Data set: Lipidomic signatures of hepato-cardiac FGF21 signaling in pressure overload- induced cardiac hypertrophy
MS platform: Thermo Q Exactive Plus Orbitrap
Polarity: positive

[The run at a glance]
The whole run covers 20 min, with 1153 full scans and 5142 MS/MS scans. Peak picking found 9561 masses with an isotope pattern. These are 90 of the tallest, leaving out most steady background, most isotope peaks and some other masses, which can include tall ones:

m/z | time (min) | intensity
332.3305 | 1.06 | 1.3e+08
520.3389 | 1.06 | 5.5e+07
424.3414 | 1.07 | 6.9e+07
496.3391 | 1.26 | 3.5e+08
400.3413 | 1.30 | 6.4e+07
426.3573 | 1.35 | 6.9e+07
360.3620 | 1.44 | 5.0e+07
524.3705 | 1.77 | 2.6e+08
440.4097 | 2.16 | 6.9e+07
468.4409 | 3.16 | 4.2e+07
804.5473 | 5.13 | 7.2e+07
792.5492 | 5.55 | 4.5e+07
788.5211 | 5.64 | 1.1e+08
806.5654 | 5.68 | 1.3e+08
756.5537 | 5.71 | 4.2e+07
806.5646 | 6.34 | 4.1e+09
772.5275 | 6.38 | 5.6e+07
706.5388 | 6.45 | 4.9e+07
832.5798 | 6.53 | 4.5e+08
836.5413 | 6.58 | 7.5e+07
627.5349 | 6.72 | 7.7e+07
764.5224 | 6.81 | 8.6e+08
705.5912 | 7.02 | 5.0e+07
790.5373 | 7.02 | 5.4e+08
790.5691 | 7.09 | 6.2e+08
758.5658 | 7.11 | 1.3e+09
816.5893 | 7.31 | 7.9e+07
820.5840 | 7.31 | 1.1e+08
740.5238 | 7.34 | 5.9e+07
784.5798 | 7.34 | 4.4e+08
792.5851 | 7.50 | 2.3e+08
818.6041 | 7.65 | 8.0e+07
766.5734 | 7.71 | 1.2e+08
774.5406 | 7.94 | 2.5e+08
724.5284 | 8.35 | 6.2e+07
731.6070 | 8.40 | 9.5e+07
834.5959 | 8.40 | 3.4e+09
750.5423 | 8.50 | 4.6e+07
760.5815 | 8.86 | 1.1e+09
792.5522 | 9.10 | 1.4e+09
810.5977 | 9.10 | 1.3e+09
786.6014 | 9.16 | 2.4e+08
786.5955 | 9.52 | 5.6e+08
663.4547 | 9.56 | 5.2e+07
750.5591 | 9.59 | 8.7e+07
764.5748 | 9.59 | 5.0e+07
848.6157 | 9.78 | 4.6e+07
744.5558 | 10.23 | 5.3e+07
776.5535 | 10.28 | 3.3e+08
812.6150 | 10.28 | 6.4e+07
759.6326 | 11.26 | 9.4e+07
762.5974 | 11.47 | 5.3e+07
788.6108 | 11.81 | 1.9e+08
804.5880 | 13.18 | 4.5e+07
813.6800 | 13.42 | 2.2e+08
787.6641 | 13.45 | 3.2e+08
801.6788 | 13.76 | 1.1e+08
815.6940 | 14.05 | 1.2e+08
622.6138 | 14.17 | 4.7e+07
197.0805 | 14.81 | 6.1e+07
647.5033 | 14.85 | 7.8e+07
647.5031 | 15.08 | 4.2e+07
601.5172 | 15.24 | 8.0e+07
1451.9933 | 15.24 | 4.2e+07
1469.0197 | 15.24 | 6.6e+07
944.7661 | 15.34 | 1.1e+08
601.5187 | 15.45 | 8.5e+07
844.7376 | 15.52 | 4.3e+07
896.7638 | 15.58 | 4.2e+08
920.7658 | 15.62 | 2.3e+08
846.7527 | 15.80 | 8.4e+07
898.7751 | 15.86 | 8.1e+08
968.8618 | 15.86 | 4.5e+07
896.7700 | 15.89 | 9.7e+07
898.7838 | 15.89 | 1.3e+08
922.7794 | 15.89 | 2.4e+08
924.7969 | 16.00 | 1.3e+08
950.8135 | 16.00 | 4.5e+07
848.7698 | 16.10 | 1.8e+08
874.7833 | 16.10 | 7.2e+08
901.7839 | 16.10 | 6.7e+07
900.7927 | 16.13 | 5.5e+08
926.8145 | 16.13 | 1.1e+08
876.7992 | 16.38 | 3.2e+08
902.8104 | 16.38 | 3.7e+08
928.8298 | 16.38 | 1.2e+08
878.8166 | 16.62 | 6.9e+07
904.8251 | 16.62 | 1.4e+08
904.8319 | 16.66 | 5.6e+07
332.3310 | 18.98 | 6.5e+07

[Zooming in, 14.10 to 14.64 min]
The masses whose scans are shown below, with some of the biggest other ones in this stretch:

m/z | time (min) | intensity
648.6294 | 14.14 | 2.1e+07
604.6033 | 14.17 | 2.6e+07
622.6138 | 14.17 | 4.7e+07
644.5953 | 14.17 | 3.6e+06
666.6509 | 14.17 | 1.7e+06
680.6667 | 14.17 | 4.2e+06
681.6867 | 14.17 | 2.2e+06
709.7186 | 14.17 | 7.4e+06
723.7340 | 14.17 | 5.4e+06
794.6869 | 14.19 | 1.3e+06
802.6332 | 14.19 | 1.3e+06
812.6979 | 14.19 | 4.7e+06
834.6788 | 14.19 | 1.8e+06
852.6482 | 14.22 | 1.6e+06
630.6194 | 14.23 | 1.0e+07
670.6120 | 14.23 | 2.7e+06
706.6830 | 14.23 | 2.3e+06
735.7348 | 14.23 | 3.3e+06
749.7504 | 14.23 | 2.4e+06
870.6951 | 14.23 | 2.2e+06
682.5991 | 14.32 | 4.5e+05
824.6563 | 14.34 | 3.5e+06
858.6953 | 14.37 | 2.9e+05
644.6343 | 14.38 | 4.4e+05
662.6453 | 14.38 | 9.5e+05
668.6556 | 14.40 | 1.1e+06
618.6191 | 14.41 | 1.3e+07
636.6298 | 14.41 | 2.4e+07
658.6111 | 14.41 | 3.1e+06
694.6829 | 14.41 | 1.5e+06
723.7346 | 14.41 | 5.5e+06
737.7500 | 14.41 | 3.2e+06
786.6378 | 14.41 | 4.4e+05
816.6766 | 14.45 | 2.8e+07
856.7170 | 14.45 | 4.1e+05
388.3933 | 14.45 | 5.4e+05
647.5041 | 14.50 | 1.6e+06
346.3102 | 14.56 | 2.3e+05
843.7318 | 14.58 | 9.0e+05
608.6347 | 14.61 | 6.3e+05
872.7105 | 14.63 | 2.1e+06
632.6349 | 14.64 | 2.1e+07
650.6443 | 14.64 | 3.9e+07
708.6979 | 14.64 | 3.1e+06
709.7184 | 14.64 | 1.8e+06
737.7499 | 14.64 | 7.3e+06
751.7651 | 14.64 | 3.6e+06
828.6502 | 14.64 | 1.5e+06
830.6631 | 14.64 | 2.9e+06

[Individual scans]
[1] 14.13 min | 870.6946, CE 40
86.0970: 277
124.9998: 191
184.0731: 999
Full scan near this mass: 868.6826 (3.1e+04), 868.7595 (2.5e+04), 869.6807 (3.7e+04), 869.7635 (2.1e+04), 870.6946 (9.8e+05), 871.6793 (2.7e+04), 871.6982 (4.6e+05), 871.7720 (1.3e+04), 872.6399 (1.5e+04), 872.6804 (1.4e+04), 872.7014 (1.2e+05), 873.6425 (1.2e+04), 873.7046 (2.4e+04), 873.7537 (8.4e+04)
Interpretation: PC 42:2, C50H96NO8P, [M+H]+; phosphatidylcholine by its class-specific fragments.

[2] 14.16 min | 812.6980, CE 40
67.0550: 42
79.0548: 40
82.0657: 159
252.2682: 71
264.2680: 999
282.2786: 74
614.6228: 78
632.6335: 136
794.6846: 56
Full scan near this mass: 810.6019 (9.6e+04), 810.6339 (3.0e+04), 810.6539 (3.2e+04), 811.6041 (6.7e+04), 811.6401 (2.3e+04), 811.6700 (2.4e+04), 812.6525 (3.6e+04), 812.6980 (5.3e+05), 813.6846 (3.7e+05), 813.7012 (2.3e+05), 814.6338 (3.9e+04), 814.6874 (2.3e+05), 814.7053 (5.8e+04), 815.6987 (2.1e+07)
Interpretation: Level 3: HexCer 18:1;O2/24:0 | C48H93NO8 | [M+H]+. Double-bond positions are not determined.

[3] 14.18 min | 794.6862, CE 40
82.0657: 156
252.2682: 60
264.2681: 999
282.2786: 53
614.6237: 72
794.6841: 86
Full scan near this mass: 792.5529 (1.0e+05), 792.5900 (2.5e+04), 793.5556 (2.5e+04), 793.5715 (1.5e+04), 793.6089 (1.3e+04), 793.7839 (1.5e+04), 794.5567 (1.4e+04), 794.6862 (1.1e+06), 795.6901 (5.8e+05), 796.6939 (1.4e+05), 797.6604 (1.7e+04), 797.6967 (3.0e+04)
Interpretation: Elutes with scan 2, and the two masses fit one molecule, C48H93NO8, as [M+H]+ there and [M+H-H2O]+ here. The ion is then C48H92NO7+.

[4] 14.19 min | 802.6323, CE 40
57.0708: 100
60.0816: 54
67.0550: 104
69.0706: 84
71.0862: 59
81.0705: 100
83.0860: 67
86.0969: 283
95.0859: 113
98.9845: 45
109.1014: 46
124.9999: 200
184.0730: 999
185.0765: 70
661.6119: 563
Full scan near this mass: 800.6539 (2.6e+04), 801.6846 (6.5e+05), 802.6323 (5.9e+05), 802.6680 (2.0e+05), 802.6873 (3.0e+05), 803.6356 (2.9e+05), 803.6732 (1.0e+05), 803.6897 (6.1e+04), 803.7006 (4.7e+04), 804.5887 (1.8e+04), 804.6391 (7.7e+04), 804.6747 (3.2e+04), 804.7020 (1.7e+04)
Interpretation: Ion formula C45H89NO8P+; adduct and structure open. (p = 1.00) Likely class: Glycerophospholipids.

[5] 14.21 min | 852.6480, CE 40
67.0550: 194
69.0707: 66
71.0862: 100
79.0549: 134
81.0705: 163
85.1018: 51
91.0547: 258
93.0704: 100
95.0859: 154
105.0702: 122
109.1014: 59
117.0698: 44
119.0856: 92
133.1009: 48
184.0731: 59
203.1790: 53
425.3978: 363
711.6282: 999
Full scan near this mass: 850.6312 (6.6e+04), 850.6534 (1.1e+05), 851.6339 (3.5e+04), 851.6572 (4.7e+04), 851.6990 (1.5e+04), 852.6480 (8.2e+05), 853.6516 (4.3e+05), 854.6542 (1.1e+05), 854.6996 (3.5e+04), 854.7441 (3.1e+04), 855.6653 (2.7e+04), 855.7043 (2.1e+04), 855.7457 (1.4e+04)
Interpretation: Ion formula C49H91NO8P+; adduct and structure open. (p = 0.97) Likely class: Glycerophospholipids.

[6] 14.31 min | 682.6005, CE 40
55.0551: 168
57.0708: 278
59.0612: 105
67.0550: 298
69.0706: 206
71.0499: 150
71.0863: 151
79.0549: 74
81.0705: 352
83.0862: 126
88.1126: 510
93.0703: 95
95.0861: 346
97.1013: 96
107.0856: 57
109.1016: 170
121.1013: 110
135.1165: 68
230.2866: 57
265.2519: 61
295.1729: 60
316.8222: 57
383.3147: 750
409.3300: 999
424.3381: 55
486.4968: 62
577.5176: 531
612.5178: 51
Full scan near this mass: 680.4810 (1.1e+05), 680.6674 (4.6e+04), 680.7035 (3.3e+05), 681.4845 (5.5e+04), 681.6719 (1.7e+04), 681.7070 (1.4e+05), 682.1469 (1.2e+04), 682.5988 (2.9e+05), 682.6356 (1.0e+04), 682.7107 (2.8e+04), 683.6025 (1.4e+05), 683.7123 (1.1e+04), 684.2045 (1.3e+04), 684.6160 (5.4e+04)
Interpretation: Ion formula C41H80NO6+; adduct and structure open. (p = 0.99) Likely class: Glycerolipids.

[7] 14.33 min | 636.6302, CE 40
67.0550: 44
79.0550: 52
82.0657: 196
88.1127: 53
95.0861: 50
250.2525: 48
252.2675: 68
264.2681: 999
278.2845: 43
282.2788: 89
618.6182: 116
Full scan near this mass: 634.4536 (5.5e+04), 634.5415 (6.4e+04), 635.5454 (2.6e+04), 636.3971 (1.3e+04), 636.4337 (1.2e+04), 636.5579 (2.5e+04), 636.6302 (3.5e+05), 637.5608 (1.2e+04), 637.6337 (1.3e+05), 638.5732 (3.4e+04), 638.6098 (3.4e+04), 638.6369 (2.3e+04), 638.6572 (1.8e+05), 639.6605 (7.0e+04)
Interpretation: Fragments are those of a ceramide. Mass fits Cer 18:1;O2/23:0, C41H81NO3, as [M+H]+.

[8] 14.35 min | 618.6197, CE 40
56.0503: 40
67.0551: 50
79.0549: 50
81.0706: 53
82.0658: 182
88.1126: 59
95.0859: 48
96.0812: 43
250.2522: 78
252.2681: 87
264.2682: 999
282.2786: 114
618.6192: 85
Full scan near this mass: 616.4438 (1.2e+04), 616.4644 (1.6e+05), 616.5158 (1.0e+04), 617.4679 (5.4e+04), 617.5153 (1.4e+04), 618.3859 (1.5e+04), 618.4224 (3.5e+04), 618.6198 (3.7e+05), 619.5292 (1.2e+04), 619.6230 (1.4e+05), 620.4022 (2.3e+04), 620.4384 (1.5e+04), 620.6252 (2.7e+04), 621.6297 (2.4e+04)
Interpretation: Comes out with scan 7, and the two masses fit one molecule, C41H81NO3, as [M+H]+ there and [M+H-H2O]+ here. Cer 18:1;O2/23:0, C41H81NO3, [M+H-H2O]+; ceramide by its class-specific fragments.

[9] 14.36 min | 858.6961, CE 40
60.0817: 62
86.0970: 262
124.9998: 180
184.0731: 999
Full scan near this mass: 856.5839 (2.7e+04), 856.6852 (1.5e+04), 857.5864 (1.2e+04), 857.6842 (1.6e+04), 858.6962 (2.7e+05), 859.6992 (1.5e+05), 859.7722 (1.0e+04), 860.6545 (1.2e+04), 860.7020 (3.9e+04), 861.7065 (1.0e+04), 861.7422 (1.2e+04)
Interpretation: Lipid: PC 41:1 (C49H96NO8P, [M+H]+).

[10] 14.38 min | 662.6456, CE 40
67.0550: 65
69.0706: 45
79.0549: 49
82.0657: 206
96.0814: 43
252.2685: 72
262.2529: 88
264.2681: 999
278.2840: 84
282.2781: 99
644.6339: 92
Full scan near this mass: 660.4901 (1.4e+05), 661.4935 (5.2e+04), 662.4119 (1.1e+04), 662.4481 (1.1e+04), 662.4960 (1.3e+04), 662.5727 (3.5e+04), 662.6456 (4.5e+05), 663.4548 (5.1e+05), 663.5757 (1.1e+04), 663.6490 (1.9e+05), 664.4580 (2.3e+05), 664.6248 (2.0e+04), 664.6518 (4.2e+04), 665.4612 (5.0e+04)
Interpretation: ceramide; Cer 18:1;O2/25:1; C43H83NO3; [M+H]+.

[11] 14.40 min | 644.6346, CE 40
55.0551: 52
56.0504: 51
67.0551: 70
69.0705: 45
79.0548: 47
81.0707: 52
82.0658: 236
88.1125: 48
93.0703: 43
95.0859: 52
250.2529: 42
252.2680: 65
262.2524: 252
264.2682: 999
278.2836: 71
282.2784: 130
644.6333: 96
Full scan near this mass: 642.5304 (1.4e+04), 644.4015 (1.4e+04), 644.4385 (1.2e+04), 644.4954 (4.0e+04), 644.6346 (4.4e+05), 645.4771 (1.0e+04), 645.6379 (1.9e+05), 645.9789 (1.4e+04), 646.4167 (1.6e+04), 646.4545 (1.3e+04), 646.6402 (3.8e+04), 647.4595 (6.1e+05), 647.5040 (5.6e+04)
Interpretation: Comes out with scan 10, and together they fit one molecule, C43H83NO3, as [M+H]+ there and [M+H-H2O]+ here. The fragments point to ceramide: Cer 18:1;O2/25:1, C43H83NO3, [M+H-H2O]+. Double-bond positions are not determined.

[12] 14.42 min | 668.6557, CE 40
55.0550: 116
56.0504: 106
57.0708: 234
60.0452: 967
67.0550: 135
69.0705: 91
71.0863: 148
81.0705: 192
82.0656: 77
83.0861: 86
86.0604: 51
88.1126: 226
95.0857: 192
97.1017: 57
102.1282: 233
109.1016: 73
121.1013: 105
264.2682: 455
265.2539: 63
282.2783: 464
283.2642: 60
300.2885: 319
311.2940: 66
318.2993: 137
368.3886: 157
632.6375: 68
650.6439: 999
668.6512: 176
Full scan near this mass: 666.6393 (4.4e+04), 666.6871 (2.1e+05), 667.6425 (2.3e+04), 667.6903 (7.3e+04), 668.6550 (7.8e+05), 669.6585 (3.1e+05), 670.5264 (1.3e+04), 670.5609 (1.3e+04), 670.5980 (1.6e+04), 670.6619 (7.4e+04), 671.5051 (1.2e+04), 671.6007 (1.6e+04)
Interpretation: Likely formula C42H85NO4 ([M+H]+, ion C42H86NO4+). (p = 0.99) Likely class: Sphingolipids.

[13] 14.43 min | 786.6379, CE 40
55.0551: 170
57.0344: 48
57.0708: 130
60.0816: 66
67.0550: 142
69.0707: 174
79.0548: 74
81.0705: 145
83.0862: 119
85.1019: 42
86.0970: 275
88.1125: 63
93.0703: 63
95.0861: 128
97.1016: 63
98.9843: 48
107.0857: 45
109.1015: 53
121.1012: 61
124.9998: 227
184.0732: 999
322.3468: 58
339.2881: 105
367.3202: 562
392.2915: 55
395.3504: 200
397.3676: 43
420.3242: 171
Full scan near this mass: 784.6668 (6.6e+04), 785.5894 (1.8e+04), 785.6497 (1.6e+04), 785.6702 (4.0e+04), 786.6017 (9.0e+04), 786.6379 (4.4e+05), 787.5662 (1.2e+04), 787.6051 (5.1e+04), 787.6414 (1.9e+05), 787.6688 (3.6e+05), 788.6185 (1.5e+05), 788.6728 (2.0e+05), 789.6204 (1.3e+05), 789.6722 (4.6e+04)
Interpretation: Ion formula C45H89NO7P+; adduct and structure open. (p = 0.96) Likely class: Glycerophospholipids. A better scan would help confirm this.

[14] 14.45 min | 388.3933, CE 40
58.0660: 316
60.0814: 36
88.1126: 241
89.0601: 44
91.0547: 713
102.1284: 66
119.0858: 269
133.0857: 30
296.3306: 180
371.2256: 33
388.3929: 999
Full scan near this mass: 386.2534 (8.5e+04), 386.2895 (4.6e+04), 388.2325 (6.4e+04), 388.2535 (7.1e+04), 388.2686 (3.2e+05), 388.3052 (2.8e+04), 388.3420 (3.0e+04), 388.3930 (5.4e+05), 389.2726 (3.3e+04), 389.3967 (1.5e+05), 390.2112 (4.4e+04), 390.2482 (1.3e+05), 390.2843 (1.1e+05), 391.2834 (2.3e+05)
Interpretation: Ion formula C27H50N+; adduct and structure open. (p = 1.00) Likely class: Benzene and substituted derivatives.

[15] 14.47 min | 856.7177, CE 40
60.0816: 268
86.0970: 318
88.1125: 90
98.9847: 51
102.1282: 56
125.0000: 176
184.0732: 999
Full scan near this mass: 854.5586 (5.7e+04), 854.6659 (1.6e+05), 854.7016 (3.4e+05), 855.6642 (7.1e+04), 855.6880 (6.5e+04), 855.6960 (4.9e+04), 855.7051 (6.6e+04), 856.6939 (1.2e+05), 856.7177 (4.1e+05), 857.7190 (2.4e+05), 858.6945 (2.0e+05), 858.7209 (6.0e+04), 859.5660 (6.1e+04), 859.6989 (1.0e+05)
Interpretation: ether phosphatidylcholine; PC O-42:2; C50H98NO7P; [M+H]+. Sum composition; the individual chains are not resolved.

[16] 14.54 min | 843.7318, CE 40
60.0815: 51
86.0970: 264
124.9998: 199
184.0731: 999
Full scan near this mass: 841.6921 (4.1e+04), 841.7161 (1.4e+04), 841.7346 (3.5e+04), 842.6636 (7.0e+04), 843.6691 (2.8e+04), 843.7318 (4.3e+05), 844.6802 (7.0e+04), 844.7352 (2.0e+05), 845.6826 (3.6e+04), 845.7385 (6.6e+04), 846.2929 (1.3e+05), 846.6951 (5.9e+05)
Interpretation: [M+H]+ of SM 44:1;O2, C49H99N2O6P (rule-based lipid annotation). Only the total of carbons and double bonds is known.

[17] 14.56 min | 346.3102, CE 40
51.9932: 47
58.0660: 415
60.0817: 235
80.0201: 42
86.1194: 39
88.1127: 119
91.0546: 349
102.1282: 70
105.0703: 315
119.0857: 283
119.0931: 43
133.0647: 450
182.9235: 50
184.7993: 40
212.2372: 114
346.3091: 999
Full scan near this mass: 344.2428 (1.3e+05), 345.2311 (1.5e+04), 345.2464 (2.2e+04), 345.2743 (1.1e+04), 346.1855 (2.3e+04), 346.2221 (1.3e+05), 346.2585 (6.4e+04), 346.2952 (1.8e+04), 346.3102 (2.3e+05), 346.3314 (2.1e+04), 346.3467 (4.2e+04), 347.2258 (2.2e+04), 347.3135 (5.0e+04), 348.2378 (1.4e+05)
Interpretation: Ion formula C23H40NO+; adduct and structure open. (p = 0.98)

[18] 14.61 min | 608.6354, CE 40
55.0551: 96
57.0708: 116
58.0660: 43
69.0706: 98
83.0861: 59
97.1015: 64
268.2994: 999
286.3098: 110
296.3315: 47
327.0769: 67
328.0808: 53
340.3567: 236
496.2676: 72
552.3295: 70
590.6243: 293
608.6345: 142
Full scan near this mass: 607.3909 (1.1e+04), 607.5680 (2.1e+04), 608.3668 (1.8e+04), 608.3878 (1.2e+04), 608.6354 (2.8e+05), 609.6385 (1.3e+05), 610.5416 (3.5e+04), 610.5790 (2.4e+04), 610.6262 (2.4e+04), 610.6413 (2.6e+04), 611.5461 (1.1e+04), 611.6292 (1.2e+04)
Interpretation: Likely formula C40H81NO2 ([M+H]+, ion C40H82NO2+). (p = 0.84)

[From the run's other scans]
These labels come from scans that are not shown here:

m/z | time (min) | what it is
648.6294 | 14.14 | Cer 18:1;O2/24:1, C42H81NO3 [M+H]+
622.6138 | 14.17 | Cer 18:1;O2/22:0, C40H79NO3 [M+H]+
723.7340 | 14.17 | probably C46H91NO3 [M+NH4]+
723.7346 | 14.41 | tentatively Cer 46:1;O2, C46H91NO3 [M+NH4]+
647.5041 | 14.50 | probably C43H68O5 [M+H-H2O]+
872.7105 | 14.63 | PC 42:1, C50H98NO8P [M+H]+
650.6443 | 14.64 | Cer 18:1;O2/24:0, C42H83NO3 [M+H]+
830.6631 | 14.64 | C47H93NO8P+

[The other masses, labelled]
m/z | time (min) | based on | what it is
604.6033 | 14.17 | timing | probably [M+H-H2O]+ of the molecule that gives 622.6138 (Cer 18:1;O2/22:0)
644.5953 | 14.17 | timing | probably [M+Na]+ of the molecule that gives 622.6138 (Cer 18:1;O2/22:0)
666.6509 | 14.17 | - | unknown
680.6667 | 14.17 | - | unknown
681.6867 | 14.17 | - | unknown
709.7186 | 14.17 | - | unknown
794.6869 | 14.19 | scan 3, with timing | probably [M+H-H2O]+ of the molecule that gives 812.6979 (HexCer 18:1;O2/24:0)
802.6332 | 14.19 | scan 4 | C45H89NO8P+
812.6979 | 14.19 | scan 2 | HexCer 18:1;O2/24:0, C48H93NO8 [M+H]+
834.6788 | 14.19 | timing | probably [M+Na]+ of the molecule that gives 812.6979 (HexCer 18:1;O2/24:0)
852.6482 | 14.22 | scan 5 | C49H91NO8P+
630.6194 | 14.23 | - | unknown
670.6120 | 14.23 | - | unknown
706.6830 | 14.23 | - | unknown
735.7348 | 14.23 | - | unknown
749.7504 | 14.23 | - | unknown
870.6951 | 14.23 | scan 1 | PC 42:2, C50H96NO8P [M+H]+
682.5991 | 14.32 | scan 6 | C41H80NO6+
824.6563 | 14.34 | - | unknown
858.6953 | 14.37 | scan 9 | PC 41:1, C49H96NO8P [M+H]+
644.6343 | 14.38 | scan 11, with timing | probably [M+H-H2O]+ of the molecule that gives 662.6453 (Cer 18:1;O2/25:1)
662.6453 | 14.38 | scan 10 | Cer 18:1;O2/25:1, C43H83NO3 [M+H]+
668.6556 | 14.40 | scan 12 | probably C42H85NO4 [M+H]+
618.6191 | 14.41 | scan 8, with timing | probably [M+H-H2O]+ of the molecule that gives 636.6298 (Cer 18:1;O2/23:0)
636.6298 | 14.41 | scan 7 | Cer 18:1;O2/23:0, C41H81NO3 [M+H]+
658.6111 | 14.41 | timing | probably [M+Na]+ of the molecule that gives 636.6298 (Cer 18:1;O2/23:0)
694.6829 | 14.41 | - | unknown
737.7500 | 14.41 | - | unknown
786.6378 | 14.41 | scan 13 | probably C45H89NO7P+
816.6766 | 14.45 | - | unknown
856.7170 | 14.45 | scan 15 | PC O-42:2, C50H98NO7P [M+H]+
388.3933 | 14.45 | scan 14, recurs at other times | C27H50N+ (perhaps background, or a peak's tail)
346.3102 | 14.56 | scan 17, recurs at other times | C23H40NO+ (perhaps background, or a peak's tail)
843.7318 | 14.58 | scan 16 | SM 44:1;O2, C49H99N2O6P [M+H]+
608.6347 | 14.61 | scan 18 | probably C40H81NO2 [M+H]+
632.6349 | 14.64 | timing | probably [M+H-H2O]+ of the molecule that gives 650.6443 (Cer 18:1;O2/24:0)
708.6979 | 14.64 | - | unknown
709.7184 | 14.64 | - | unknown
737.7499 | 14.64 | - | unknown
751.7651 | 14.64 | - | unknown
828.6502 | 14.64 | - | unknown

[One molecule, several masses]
- At 14.17 min, 3 masses probably come from one molecule, Cer 18:1;O2/22:0 (C40H79NO3): 622.6138 [M+H]+, 644.5953 [M+Na]+ and 604.6033 [M+H-H2O]+.
- At 14.19 min, 3 masses probably come from one molecule, HexCer 18:1;O2/24:0 (C48H93NO8): 812.6979 [M+H]+, 834.6788 [M+Na]+ and 794.6869 [M+H-H2O]+.
- At 14.38 min, 2 masses probably come from one molecule, Cer 18:1;O2/25:1 (C43H83NO3): 662.6453 [M+H]+ and 644.6343 [M+H-H2O]+.
- At 14.41 min, 3 masses probably come from one molecule, Cer 18:1;O2/23:0 (C41H81NO3): 636.6298 [M+H]+, 658.6111 [M+Na]+ and 618.6191 [M+H-H2O]+.
- At 14.64 min, 2 masses probably come from one molecule, Cer 18:1;O2/24:0 (C42H83NO3): 650.6443 [M+H]+ and 632.6349 [M+H-H2O]+.